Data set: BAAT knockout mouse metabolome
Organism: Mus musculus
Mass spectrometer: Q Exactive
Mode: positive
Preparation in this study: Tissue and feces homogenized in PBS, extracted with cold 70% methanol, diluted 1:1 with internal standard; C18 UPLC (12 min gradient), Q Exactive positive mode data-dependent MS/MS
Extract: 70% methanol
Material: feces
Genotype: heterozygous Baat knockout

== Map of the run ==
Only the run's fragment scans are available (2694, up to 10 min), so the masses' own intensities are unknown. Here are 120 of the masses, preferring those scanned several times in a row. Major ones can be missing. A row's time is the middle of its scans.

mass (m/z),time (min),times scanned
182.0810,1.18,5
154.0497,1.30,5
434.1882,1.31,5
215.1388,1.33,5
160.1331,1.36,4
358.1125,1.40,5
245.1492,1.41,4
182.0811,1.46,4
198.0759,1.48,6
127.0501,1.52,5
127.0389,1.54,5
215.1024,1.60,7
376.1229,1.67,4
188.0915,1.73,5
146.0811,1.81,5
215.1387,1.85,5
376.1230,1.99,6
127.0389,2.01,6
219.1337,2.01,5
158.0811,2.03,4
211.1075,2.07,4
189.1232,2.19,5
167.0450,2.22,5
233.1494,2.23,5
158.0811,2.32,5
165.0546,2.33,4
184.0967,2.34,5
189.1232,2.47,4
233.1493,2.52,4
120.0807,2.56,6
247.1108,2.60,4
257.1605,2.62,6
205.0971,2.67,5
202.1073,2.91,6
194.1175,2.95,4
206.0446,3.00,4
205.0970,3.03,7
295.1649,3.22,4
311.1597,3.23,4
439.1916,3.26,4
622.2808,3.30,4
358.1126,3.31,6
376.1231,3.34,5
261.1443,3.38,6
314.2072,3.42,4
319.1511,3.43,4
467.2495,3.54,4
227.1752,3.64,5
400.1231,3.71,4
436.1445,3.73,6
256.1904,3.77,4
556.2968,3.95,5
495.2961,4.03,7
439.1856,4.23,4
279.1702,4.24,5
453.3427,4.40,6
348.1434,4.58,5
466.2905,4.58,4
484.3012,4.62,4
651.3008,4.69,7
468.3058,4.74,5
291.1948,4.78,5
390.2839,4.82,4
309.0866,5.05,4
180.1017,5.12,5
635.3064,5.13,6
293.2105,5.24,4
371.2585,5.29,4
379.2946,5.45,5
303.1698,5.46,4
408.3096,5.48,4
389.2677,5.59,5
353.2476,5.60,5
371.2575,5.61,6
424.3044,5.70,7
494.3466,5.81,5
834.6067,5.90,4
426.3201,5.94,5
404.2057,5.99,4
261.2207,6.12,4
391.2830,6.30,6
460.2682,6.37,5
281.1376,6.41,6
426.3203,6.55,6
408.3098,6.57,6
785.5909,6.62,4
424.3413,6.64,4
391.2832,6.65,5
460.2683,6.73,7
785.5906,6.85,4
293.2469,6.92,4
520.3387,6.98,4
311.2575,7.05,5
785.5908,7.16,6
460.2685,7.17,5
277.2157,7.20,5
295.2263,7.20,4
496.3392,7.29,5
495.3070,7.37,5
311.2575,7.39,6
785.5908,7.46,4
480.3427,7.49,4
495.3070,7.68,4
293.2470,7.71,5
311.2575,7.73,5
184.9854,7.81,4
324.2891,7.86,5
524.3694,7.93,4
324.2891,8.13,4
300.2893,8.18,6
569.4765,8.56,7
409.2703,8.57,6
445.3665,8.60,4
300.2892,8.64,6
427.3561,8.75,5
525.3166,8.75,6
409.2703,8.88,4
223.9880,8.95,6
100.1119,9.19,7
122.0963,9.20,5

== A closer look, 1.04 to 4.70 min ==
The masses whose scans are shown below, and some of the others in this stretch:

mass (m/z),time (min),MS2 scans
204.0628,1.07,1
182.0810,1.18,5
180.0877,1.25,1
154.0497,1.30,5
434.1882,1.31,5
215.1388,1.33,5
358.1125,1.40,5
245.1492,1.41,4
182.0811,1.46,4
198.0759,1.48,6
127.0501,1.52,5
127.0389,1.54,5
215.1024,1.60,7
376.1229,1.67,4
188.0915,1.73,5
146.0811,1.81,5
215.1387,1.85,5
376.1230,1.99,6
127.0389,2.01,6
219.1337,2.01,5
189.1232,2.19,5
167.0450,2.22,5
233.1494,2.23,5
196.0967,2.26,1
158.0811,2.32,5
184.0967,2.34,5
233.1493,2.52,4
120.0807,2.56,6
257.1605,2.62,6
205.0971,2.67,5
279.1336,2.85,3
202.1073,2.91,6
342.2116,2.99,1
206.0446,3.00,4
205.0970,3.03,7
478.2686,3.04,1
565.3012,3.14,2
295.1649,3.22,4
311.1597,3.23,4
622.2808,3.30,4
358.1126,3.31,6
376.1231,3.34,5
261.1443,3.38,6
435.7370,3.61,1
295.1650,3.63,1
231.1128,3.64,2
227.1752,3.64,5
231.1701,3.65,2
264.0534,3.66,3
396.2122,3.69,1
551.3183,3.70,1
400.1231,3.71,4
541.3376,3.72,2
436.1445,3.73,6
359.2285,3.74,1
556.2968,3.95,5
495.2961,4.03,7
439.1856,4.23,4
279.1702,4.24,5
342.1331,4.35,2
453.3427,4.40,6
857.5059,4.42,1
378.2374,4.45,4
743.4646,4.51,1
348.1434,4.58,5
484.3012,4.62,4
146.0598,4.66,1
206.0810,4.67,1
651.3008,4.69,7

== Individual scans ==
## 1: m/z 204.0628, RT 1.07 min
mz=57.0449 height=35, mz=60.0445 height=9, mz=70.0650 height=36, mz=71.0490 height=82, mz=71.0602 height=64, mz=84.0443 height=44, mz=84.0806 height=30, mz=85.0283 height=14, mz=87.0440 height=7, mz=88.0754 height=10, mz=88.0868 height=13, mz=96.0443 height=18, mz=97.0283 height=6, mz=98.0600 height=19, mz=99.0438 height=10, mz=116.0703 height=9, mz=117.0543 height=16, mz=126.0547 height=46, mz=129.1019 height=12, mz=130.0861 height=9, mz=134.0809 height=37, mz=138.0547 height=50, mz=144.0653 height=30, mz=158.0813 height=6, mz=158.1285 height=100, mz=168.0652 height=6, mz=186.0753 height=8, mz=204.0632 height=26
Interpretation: The ion is C9H11NNaO3+. Class: Carboxylic acids and derivatives. Another ion of the same compound would help confirm this.
Assigned peaks:
- 204.0632 = C9H11NNaO3+ precursor
- 168.0652 = C8H10NO3+ loss of CHNa
- 144.0653 = C6H10NO3+ loss of C3HNa
- 138.0547 = C7H8NO2+ loss of C2H3NaO
- 126.0547 = C6H8NO2+ loss of C3H3NaO
- 117.0543 = C5H9O3+ loss of C4H2NNa
- 116.0703 = C5H10NO2+ loss of C4HNaO
- 99.0438 = C5H7O2+
- 98.0600 = C5H8NO+
- 97.0283 = C5H5O2+
- 96.0443 = C5H6NO+
- 87.0440 = C4H7O2+
- 85.0283 = C4H5O2+
- 84.0806 = C5H10N+
- 84.0443 = C4H6NO+
- 71.0490 = C4H7O+
- 70.0650 = C4H8N+
- 60.0445 = C2H6NO+

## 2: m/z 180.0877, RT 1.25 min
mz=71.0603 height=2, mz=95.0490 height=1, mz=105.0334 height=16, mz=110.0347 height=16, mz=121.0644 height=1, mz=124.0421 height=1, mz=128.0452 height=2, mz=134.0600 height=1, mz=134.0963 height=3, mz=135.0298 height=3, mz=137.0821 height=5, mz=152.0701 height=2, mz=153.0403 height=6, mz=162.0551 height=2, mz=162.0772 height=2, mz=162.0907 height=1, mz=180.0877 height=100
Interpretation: C7H10N5O+; most likely C7H9N5O as [M+H]+. No structure assigned.

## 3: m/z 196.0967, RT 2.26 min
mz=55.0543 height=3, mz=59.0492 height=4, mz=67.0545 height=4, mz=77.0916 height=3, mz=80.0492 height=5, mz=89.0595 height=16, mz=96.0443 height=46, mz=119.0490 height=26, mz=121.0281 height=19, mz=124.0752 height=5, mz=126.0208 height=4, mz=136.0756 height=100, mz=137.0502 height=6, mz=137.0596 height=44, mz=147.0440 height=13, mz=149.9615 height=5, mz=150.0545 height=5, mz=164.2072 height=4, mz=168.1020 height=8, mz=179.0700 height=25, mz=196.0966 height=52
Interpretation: Likely Tyrosine methyl ester, COC(=O)C(N)Cc1ccc(O)cc1 (C10H13NO3, [M+H]+). Class: Carboxylic acids and derivatives.
Ranked candidates for C10H13NO3 [M+H]+:
- Tyrosine methyl ester, COC(=O)C(N)Cc1ccc(O)cc1 (85%)
- not listed (15%)
Assigned peaks:
- 196.0966 = C10H14NO3+ precursor
- 179.0700 = C10H11O3+ loss of NH3
- 168.1020 = C9H14NO2+ loss of CO
- 150.0545 = C8H8NO2+ loss of C2H6O
- 147.0440 = C9H7O2+
- 137.0596 = C8H9O2+ loss of C2H5NO
- 136.0756 = C8H10NO+ tyrosine immonium
- 124.0752 = C7H10NO+ loss of C3H4O2
- 121.0281 = C7H5O2+ loss of C3H9NO
- 119.0490 = C8H7O+ loss of C2H7NO2
- 96.0443 = C5H6NO+
- 89.0595 = C4H9O2+
- 80.0492 = C5H6N+
- 59.0492 = C3H7O+

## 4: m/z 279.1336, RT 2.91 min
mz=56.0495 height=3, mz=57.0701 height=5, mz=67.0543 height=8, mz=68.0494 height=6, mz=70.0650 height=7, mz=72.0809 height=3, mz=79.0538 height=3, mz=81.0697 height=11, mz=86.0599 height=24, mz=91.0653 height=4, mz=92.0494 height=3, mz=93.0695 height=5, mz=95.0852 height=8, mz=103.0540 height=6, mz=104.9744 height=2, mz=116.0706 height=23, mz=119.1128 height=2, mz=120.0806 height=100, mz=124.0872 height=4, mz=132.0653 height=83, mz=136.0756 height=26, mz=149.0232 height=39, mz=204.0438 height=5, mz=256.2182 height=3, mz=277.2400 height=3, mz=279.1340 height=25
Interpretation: [M+H]+ of C14H18N2O4; probably tyrosyl-proline, NC(Cc1ccc(O)cc1)C(=O)N1CCCC1C(=O)O or a near isomer. Class: Carboxylic acids and derivatives.
Ranked candidates for C14H18N2O4 [M+H]+:
- tyrosyl-proline, NC(Cc1ccc(O)cc1)C(=O)N1CCCC1C(=O)O (32%)
- NC(Cc1ccccc1)C(=O)N1CC(O)CC1C(=O)O (12%)
- not listed (56%)
Assigned peaks:
- 279.1340 = C14H19N2O4+ precursor
- 149.0232 = C8H5O3+
- 136.0756 = C8H10NO+
- 132.0653 = C5H10NO3+
- 120.0806 = C8H10N+
- 116.0706 = C5H10NO2+
- 103.0540 = C8H7+
- 95.0852 = C7H11+
- 93.0695 = C7H9+
- 86.0599 = C4H8NO+
- 81.0697 = C6H9+
- 70.0650 = C4H8N+
- 68.0494 = C4H6N+
- 67.0543 = C5H7+
- 57.0701 = C4H9+

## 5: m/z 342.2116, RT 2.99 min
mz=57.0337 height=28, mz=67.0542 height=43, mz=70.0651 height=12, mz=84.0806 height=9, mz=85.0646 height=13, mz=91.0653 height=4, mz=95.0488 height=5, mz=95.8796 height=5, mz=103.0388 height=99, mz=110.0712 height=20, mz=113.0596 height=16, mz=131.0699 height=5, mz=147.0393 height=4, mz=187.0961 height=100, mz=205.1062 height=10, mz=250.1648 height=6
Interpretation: Candidate ion formulas, none certain: C14H32NO8+, score 0.66. If C14H32NO8+: fragments: 250.1648 C11H24NO5+, 187.0961 C9H15O4+, 131.0699 C6H11O3+, 113.0596 C6H9O2+, 103.0388 C4H7O3+, 95.0488 C6H7O+, 85.0646 C5H9O+, 67.0542 C5H7+, 57.0337 C3H5O+.

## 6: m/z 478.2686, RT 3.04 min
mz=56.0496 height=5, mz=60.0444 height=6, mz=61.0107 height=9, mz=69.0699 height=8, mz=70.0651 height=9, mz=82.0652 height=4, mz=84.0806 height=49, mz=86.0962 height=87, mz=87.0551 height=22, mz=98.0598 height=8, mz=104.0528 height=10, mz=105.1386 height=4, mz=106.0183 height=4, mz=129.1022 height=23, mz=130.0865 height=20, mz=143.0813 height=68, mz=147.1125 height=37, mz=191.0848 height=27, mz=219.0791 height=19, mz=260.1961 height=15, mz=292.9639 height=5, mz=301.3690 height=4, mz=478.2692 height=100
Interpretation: C20H40N5O6S+; most likely C20H39N5O6S as [M+H]+. No structure assigned.
Assigned peaks:
- 478.2692 = C20H40N5O6S+ precursor
- 260.1961 = C12H26N3O3+
- 147.1125 = C6H15N2O2+
- 143.0813 = C6H11N2O2+
- 130.0865 = C6H12NO2+
- 129.1022 = C6H13N2O+
- 104.0528 = C4H10NS+
- 98.0598 = C5H8NO+
- 87.0551 = C3H7N2O+
- 86.0962 = C5H12N+
- 84.0806 = C5H10N+
- 82.0652 = C5H8N+
- 70.0651 = C4H8N+
- 69.0699 = C5H9+
- 61.0107 = C2H5S+
- 60.0444 = C2H6NO+
- 56.0496 = C3H6N+

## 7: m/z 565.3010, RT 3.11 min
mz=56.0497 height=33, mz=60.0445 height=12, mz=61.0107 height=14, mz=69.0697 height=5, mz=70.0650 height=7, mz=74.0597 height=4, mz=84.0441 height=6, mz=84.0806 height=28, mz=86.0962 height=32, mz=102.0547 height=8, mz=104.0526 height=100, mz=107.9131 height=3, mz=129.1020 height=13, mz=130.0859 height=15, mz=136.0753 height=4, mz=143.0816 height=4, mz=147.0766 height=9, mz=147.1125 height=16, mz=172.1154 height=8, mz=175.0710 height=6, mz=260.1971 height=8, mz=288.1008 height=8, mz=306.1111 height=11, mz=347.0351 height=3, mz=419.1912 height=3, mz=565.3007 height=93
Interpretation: Low-mass fragments fit 147.1125 C6H15N2O2+, 147.0766 C5H11N2O3+, 130.0859 C6H12NO2+, 129.1020 C6H13N2O+, 102.0547 C4H8NO2+, 86.0962 C5H12N+, 84.0806 C5H10N+, 84.0441 C4H6NO+, 70.0650 C4H8N+, 69.0697 C5H9+, 60.0445 C2H6NO+, 56.0497 C3H6N+. Possible markers: 86.0962 (leucine or isoleucine immonium), 84.0806 (lysine or pipecolate immonium).

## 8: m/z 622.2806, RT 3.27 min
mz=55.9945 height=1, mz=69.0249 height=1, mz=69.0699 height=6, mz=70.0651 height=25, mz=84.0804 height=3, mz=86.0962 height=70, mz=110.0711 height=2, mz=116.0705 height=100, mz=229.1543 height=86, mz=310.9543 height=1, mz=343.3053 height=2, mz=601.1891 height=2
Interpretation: Best ion formula, uncertain: C25H41N7NaO10+. Another ion of the same compound would help confirm this.
Assigned peaks:
- 229.1543 = C11H21N2O3+
- 116.0705 = C5H10NO2+
- 86.0962 = C5H12N+
- 70.0651 = C4H8N+
- 69.0699 = C5H9+

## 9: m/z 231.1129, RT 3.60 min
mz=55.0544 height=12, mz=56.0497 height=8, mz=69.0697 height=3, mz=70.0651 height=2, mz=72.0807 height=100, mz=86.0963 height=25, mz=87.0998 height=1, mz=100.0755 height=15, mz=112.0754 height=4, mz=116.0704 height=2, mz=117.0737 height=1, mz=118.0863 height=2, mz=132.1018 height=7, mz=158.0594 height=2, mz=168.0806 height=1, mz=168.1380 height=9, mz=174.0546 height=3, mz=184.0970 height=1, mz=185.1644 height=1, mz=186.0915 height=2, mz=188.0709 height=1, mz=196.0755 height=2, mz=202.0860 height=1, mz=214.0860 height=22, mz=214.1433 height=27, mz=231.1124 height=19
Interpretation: Likely Tetrahydroharman-3-carboxylic acid, CC1NC(C(=O)O)Cc2c1[nH]c1ccccc21 (C13H14N2O2, [M+H]+). This scan alone may not settle the call.
Ranked candidates for C13H14N2O2 [M+H]+:
- Tetrahydroharman-3-carboxylic acid, CC1NC(C(=O)O)Cc2c1[nH]c1ccccc21 (71%)
- CC1c2c([nH]c3ccccc23)CNC1C(=O)O (3%)
- not listed (26%)
Assigned peaks:
- 231.1124 = C13H15N2O2+ precursor
- 214.0860 = C13H12NO2+ loss of NH3
- 112.0754 = C6H10NO+
- 100.0755 = C5H10NO+
- 72.0807 = C4H10N+
- 56.0497 = C3H6N+
- 55.0544 = C4H7+

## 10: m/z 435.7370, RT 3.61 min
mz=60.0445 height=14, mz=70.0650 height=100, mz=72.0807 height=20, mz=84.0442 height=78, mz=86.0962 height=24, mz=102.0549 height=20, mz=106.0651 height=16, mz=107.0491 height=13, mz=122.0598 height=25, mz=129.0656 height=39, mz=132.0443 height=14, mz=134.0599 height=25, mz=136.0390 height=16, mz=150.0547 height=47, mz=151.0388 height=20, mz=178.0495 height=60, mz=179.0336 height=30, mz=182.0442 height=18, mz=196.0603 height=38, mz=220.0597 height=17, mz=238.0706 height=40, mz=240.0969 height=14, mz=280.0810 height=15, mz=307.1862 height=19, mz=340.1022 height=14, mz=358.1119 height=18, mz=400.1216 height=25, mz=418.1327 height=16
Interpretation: Low-mass fragments fit 129.0656 C5H9N2O2+, 122.0598 C7H8NO+, 107.0491 C7H7O+, 106.0651 C7H8N+, 102.0549 C4H8NO2+, 86.0962 C5H12N+, 84.0442 C4H6NO+, 72.0807 C4H10N+, 70.0650 C4H8N+, 60.0445 C2H6NO+. Possible markers: 86.0962 (leucine or isoleucine immonium), 84.0442 (glutamate or glutamine fragment), 70.0650 (proline immonium).

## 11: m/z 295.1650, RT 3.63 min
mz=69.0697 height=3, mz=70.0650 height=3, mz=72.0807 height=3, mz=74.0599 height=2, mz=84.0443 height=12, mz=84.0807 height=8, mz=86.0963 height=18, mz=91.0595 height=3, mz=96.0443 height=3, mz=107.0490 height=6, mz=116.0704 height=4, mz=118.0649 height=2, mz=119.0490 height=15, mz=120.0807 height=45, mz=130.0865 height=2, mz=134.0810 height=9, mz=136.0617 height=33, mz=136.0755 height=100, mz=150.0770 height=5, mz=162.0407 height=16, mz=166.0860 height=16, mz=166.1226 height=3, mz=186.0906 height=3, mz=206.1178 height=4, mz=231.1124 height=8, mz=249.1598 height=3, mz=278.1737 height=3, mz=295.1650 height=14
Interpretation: C15H23N2O4+; most likely C15H22N2O4 as [M+H]+. No structure assigned. Class: Carboxylic acids and derivatives.
Ranked candidates for C15H22N2O4 [M+H]+:
- H-Tyr-Leu-OH, CC(C)CC(NC(=O)C(N)Cc1ccc(O)cc1)C(=O)O (11%)
- H-Tyr-Ile-OH, CCC(C)C(NC(=O)C(N)Cc1ccc(O)cc1)C(=O)O (7%)
- not listed (82%)
Assigned peaks:
- 295.1650 = C15H23N2O4+ precursor
- 231.1124 = C13H15N2O2+
- 206.1178 = C12H16NO2+ loss of C3H7NO2
- 166.0860 = C9H12NO2+
- 136.0755 = C8H10NO+
- 134.0810 = C5H12NO3+
- 120.0807 = C8H10N+
- 119.0490 = C8H7O+
- 116.0704 = C5H10NO2+
- 107.0490 = C7H7O+
- 86.0963 = C5H12N+
- 84.0807 = C5H10N+
- 84.0443 = C4H6NO+

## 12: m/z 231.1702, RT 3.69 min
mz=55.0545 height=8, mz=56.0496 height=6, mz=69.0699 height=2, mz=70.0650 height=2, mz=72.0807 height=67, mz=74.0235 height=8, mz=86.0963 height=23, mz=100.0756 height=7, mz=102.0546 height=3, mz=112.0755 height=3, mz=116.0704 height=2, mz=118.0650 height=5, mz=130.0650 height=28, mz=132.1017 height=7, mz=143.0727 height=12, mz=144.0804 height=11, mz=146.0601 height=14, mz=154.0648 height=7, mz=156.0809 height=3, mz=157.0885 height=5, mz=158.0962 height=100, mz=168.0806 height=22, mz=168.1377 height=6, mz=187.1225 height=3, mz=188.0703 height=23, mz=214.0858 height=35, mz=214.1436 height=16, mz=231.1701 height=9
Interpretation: The ion is C11H23N2O3+. Much of the strong signal is not assigned to this ion.

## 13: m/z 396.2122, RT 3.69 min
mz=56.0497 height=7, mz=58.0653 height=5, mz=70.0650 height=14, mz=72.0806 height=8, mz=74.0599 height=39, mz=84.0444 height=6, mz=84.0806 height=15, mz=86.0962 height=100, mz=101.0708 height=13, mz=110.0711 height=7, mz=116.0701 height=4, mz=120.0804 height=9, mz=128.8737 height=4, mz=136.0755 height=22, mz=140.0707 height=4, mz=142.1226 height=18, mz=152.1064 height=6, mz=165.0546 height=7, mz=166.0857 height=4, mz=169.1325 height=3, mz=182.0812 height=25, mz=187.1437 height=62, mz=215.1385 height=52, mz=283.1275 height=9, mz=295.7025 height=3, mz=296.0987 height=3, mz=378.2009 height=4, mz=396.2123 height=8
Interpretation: C19H30N3O6+; most likely C19H29N3O6 as [M+H]+. No structure assigned. Class: Polypeptides.
Ranked candidates for C19H29N3O6 [M+H]+:
- Thr-Leu-Tyr, CC(C)CC(NC(=O)C(N)C(C)O)C(=O)NC(Cc1ccc(O)cc1)C(=O)O (27%)
- Thr-Ile-Tyr, CCC(C)C(NC(=O)C(N)C(C)O)C(=O)NC(Cc1ccc(O)cc1)C(=O)O (11%)
- not listed (62%)
Assigned peaks:
- 396.2123 = C19H30N3O6+ precursor
- 378.2009 = C19H28N3O5+ loss of H2O
- 283.1275 = C13H19N2O5+
- 215.1385 = C10H19N2O3+
- 187.1437 = C9H19N2O2+
- 182.0812 = C9H12NO3+
- 165.0546 = C9H9O3+
- 152.1064 = C9H14NO+
- 142.1226 = C8H16NO+
- 136.0755 = C8H10NO+
- 120.0804 = C8H10N+
- 116.0701 = C5H10NO2+
- 110.0711 = C5H8N3+
- 101.0708 = C4H9N2O+
- 86.0962 = C5H12N+
- 84.0806 = C5H10N+
- 84.0444 = C4H6NO+
- 74.0599 = C3H8NO+
- 72.0806 = C4H10N+
- 70.0650 = C4H8N+
- 58.0653 = C3H8N+
- 56.0497 = C3H6N+

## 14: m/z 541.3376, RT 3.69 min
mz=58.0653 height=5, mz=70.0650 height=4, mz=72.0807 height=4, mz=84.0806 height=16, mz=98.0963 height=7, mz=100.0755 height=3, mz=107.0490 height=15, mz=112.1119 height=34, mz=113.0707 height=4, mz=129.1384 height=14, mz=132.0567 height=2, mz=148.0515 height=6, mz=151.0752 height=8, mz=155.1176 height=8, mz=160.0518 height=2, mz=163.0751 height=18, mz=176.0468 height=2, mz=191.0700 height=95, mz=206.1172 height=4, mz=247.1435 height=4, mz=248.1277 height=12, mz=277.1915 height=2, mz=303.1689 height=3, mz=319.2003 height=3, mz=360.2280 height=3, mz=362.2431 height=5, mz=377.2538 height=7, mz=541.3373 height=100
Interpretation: C30H45N4O5+; most likely C30H44N4O5 as [M+H]+. No structure assigned.
Assigned peaks:
- 541.3373 = C30H45N4O5+ precursor
- 377.2538 = C20H33N4O3+
- 362.2431 = C20H32N3O3+
- 248.1277 = C14H18NO3+
- 247.1435 = C14H19N2O2+
- 191.0700 = C11H11O3+
- 163.0751 = C10H11O2+
- 155.1176 = C8H15N2O+
- 151.0752 = C9H11O2+
- 129.1384 = C7H17N2+
- 112.1119 = C7H14N+
- 107.0490 = C7H7O+
- 98.0963 = C6H12N+
- 84.0806 = C5H10N+
- 72.0807 = C4H10N+
- 70.0650 = C4H8N+
- 58.0653 = C3H8N+

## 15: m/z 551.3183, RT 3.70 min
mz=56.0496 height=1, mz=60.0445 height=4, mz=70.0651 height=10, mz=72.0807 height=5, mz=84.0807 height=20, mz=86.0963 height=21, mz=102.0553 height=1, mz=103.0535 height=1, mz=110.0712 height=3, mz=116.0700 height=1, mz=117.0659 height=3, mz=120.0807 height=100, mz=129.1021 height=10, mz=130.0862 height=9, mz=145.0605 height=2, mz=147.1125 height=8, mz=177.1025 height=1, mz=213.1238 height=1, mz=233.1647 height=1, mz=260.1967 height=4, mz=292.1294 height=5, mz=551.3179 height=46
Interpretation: Low-mass fragments fit 147.1125 C6H15N2O2+, 130.0862 C6H12NO2+, 129.1021 C6H13N2O+, 120.0807 C8H10N+, 86.0963 C5H12N+, 84.0807 C5H10N+, 72.0807 C4H10N+, 70.0651 C4H8N+. Possible markers: 120.0807 (phenylalanine immonium), 86.0963 (leucine or isoleucine immonium), 84.0807 (lysine or pipecolate immonium). Candidate ion formulas, none certain: C26H43N6O7+, score 0.16.

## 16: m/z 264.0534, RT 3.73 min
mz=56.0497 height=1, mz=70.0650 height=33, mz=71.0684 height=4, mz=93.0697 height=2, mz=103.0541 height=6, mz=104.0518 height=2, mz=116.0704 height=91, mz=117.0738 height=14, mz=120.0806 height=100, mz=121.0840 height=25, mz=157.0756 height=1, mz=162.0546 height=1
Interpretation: Candidate ion formulas, none certain: C9H14NO6S+, score 0.65; C12H11ClN3O2+, score 0.17. The first would be C9H13NO6S as [M+H]+. If C9H14NO6S+: peaks explained: 120.0806 C8H10N+, 116.0704 C5H10NO2+, 103.0541 C8H7+, 70.0650 C4H8N+.

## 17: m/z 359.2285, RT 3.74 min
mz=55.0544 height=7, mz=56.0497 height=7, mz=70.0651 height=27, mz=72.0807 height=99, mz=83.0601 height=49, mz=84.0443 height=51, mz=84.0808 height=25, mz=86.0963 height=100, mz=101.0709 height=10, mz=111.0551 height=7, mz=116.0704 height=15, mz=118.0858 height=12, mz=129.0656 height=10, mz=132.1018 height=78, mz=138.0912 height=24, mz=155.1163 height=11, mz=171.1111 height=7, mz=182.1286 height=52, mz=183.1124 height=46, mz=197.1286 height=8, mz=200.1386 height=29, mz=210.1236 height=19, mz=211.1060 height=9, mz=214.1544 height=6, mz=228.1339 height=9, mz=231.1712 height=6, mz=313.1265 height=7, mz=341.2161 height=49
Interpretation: [M+H]+ of C16H30N4O5; a weak lead is Gln-Val-Leu, CC(C)CC(NC(=O)C(NC(=O)C(N)CCC(N)=O)C(C)C)C(=O)O or something close to it.
Ranked candidates for C16H30N4O5 [M+H]+:
- Gln-Val-Leu, CC(C)CC(NC(=O)C(NC(=O)C(N)CCC(N)=O)C(C)C)C(=O)O (33%)
- Gln-Val-Ile, CCC(C)C(NC(=O)C(NC(=O)C(N)CCC(N)=O)C(C)C)C(=O)O (12%)
- not listed (55%)
Assigned peaks:
- 341.2161 = C16H29N4O4+ loss of H2O
- 228.1339 = C10H18N3O3+
- 214.1544 = C10H20N3O2+
- 210.1236 = C10H16N3O2+
- 200.1386 = C9H18N3O2+
- 197.1286 = C10H17N2O2+
- 183.1124 = C9H15N2O2+
- 182.1286 = C9H16N3O+
- 138.0912 = C8H12NO+
- 132.1018 = C6H14NO2+
- 129.0656 = C5H9N2O2+
- 118.0858 = C5H12NO2+
- 116.0704 = C5H10NO2+
- 111.0551 = C5H7N2O+
- 101.0709 = C4H9N2O+
- 86.0963 = C5H12N+
- 84.0808 = C5H10N+
- 84.0443 = C4H6NO+
- 83.0601 = C4H7N2+
- 72.0807 = C4H10N+
- 70.0651 = C4H8N+
- 56.0497 = C3H6N+
- 55.0544 = C4H7+

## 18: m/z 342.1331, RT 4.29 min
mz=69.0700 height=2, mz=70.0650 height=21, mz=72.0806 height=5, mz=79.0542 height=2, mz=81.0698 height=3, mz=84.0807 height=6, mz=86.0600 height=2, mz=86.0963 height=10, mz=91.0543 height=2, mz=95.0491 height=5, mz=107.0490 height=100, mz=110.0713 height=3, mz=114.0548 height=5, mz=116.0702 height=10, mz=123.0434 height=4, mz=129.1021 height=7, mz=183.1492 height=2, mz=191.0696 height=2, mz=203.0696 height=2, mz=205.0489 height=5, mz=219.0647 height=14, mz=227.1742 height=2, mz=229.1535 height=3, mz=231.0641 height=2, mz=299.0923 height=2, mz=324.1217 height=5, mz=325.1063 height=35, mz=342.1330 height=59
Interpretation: Best ion formula, uncertain: C19H20NO5+.
Ranked candidates for C19H19NO5 [M+H]+:
- O=C1CC(c2ccc(O)cc2)Oc2cc(O)c(C3CCCN3)c(O)c21 (20%)
- NCCc1cc(O)c(O)c2c(=O)cc(CCc3ccc(O)cc3)oc12 (in silico) (3%)
- not listed (77%)
Assigned peaks:
- 342.1330 = C19H20NO5+ precursor
- 325.1063 = C19H17O5+ loss of NH3
- 324.1217 = C19H18NO4+ loss of H2O
- 219.0647 = C12H11O4+
- 205.0489 = C11H9O4+
- 123.0434 = C7H7O2+
- 116.0702 = C5H10NO2+
- 114.0548 = C5H8NO2+
- 107.0490 = C7H7O+
- 95.0491 = C6H7O+
- 86.0963 = C5H12N+
- 84.0807 = C5H10N+
- 72.0806 = C4H10N+
- 70.0650 = C4H8N+

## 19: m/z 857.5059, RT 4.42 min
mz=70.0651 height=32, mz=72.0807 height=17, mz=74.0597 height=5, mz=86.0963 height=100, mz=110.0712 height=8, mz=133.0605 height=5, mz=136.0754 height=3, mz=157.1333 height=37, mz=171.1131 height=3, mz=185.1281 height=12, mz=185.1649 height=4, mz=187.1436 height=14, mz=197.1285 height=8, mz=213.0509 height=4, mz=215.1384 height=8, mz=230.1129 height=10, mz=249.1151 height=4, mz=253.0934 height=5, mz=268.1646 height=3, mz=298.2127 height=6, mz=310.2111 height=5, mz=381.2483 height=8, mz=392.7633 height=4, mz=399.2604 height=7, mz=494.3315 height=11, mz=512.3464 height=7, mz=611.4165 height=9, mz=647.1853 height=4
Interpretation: Low-mass fragments fit 157.1333 C8H17N2O+, 110.0712 C5H8N3+, 86.0963 C5H12N+, 74.0597 C3H8NO+, 72.0807 C4H10N+, 70.0651 C4H8N+. Possible markers: 86.0963 (leucine or isoleucine immonium), 70.0651 (proline immonium).

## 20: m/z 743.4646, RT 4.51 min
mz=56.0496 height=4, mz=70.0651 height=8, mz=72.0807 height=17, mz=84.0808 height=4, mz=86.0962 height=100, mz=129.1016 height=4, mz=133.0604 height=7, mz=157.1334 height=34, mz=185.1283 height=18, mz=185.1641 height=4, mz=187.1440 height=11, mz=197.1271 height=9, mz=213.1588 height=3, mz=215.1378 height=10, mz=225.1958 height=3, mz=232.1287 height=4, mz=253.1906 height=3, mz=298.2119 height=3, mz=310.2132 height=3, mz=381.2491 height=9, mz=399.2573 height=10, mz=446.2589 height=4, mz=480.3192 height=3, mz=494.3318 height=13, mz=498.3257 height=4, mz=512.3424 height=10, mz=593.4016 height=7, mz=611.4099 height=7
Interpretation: C34H63N8O10+; most likely C34H62N8O10 as [M+H]+. No structure assigned. Class: Carboxylic acids and derivatives.
Assigned peaks:
- 232.1287 = C9H18N3O4+
- 215.1378 = C10H19N2O3+
- 187.1440 = C9H19N2O2+
- 185.1283 = C9H17N2O2+
- 157.1334 = C8H17N2O+
- 133.0604 = C4H9N2O3+
- 86.0962 = C5H12N+
- 84.0808 = C5H10N+
- 72.0807 = C4H10N+
- 70.0651 = C4H8N+

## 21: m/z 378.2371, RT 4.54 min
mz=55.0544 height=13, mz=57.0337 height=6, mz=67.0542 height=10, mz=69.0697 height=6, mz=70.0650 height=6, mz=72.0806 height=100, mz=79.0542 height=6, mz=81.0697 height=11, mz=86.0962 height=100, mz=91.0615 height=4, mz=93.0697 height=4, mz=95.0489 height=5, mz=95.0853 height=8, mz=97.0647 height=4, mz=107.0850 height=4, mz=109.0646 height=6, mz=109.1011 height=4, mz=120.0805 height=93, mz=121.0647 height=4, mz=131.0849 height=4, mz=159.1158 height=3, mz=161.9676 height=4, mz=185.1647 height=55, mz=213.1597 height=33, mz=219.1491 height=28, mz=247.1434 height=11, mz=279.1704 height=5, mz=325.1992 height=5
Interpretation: [M+H]+ of C20H31N3O4; a weak lead is Val-Phe-Ile, CCC(C)C(NC(=O)C(Cc1ccccc1)NC(=O)C(N)C(C)C)C(=O)O or something close to it. Class: Polypeptides.
Assigned peaks:
- 279.1704 = C15H23N2O3+ loss of C5H9NO
- 247.1434 = C14H19N2O2+
- 219.1491 = C13H19N2O+
- 213.1597 = C11H21N2O2+
- 185.1647 = C10H21N2O+
- 120.0805 = C8H10N+
- 109.1011 = C8H13+
- 109.0646 = C7H9O+
- 107.0850 = C8H11+
- 97.0647 = C6H9O+
- 95.0853 = C7H11+
- 95.0489 = C6H7O+
- 93.0697 = C7H9+
- 86.0962 = C5H12N+
- 81.0697 = C6H9+
- 79.0542 = C6H7+
- 72.0806 = C4H10N+
- 70.0650 = C4H8N+
- 69.0697 = C5H9+
- 67.0542 = C5H7+
- 57.0337 = C3H5O+
- 55.0544 = C4H7+

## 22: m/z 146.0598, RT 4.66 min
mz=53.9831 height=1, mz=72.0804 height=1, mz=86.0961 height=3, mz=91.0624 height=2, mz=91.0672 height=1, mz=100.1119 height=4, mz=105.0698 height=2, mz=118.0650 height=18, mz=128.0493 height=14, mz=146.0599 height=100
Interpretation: The ion is C9H8NO+. This scan alone may not settle the call.
Assigned peaks:
- 146.0599 = C9H8NO+ precursor
- 128.0493 = C9H6N+ loss of H2O
- 118.0650 = C8H8N+ loss of CO

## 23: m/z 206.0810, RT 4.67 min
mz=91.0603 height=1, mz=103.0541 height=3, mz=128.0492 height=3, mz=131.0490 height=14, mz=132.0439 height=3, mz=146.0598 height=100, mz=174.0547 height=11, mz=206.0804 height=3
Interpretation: Tentatively Methyl oxindole-3-acetate, COC(=O)CC1C(=O)Nc2ccccc21 (C11H11NO3, [M+H]+). Class: Indoles and derivatives.
Ranked candidates for C11H11NO3 [M+H]+:
- Methyl oxindole-3-acetate, COC(=O)CC1C(=O)Nc2ccccc21 (65%)
- 2-(4-oxo-2,3-dihydro-1H-quinolin-2-yl)acetic acid, O=C(O)CC1CC(=O)c2ccccc2N1 (4%)
- not listed (31%)
Assigned peaks:
- 206.0804 = C11H12NO3+ precursor
- 174.0547 = C10H8NO2+ loss of CH4O
- 146.0598 = C9H8NO+ loss of C2H4O2
- 131.0490 = C9H7O+ loss of C2H5NO2

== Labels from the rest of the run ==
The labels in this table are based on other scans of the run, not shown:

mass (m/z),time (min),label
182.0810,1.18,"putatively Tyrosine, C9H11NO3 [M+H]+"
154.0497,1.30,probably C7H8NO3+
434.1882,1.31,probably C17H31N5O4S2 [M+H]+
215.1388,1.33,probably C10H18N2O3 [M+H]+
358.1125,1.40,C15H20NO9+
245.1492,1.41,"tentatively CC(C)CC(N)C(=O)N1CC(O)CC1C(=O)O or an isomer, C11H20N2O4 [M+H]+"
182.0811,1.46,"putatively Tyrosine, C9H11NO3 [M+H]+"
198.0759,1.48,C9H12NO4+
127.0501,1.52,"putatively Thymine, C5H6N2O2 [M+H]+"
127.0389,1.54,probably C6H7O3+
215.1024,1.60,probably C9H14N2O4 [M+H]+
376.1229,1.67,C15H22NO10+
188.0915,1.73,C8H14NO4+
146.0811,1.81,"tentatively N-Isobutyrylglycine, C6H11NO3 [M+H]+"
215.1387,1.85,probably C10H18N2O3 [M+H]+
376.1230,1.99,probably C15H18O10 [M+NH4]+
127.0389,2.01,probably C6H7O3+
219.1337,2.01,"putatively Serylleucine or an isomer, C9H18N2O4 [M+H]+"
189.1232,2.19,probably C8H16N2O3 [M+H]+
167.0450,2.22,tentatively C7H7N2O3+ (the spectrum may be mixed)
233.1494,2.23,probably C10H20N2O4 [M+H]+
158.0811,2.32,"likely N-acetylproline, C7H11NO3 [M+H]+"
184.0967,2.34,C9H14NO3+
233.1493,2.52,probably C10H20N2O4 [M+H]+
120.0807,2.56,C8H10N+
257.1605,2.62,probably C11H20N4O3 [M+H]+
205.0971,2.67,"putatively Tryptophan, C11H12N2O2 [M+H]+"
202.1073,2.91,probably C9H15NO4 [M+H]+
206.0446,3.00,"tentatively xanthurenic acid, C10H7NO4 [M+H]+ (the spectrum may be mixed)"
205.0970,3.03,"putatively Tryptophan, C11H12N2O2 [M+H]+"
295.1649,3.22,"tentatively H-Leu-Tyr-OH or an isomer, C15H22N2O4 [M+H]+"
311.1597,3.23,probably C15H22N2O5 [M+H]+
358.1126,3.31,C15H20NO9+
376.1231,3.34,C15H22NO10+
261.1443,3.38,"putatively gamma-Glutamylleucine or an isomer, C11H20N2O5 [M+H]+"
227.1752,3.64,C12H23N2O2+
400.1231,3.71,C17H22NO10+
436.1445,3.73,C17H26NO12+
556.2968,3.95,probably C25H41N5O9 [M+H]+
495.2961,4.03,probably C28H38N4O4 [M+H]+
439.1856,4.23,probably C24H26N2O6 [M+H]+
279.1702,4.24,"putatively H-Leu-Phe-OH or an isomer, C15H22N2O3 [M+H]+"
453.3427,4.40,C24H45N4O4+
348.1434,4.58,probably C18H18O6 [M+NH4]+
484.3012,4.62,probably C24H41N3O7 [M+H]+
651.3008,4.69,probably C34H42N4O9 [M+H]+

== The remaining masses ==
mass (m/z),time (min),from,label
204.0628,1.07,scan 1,probably C9H11NNaO3+
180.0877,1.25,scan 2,probably C7H9N5O [M+H]+
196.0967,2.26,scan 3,"likely Tyrosine methyl ester, C10H13NO3 [M+H]+"
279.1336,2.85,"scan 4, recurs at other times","likely tyrosyl-proline or an isomer, C14H18N2O4 [M+H]+ (perhaps background, or a peak's tail)"
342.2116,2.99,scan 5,not assigned
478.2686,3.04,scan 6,probably C20H39N5O6S [M+H]+
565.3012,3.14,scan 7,not assigned
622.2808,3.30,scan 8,tentatively C25H41N7NaO10+
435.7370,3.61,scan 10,not assigned
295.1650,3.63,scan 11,probably C15H22N2O4 [M+H]+
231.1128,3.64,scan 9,"likely Tetrahydroharman-3-carboxylic acid, C13H14N2O2 [M+H]+"
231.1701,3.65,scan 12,probably C11H23N2O3+ (the spectrum may be mixed)
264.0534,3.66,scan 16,not assigned
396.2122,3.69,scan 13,probably C19H29N3O6 [M+H]+
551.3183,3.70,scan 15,not assigned
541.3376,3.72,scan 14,probably C30H44N4O5 [M+H]+
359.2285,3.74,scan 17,"tentatively Gln-Val-Leu or an isomer, C16H30N4O5 [M+H]+"
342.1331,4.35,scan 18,tentatively C19H20NO5+
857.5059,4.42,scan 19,not assigned
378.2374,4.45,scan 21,"tentatively Val-Phe-Ile or an isomer, C20H31N3O4 [M+H]+"
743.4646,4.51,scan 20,probably C34H62N8O10 [M+H]+
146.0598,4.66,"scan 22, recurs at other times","probably C9H8NO+ (perhaps background, or a peak's tail)"
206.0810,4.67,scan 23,"tentatively Methyl oxindole-3-acetate, C11H11NO3 [M+H]+"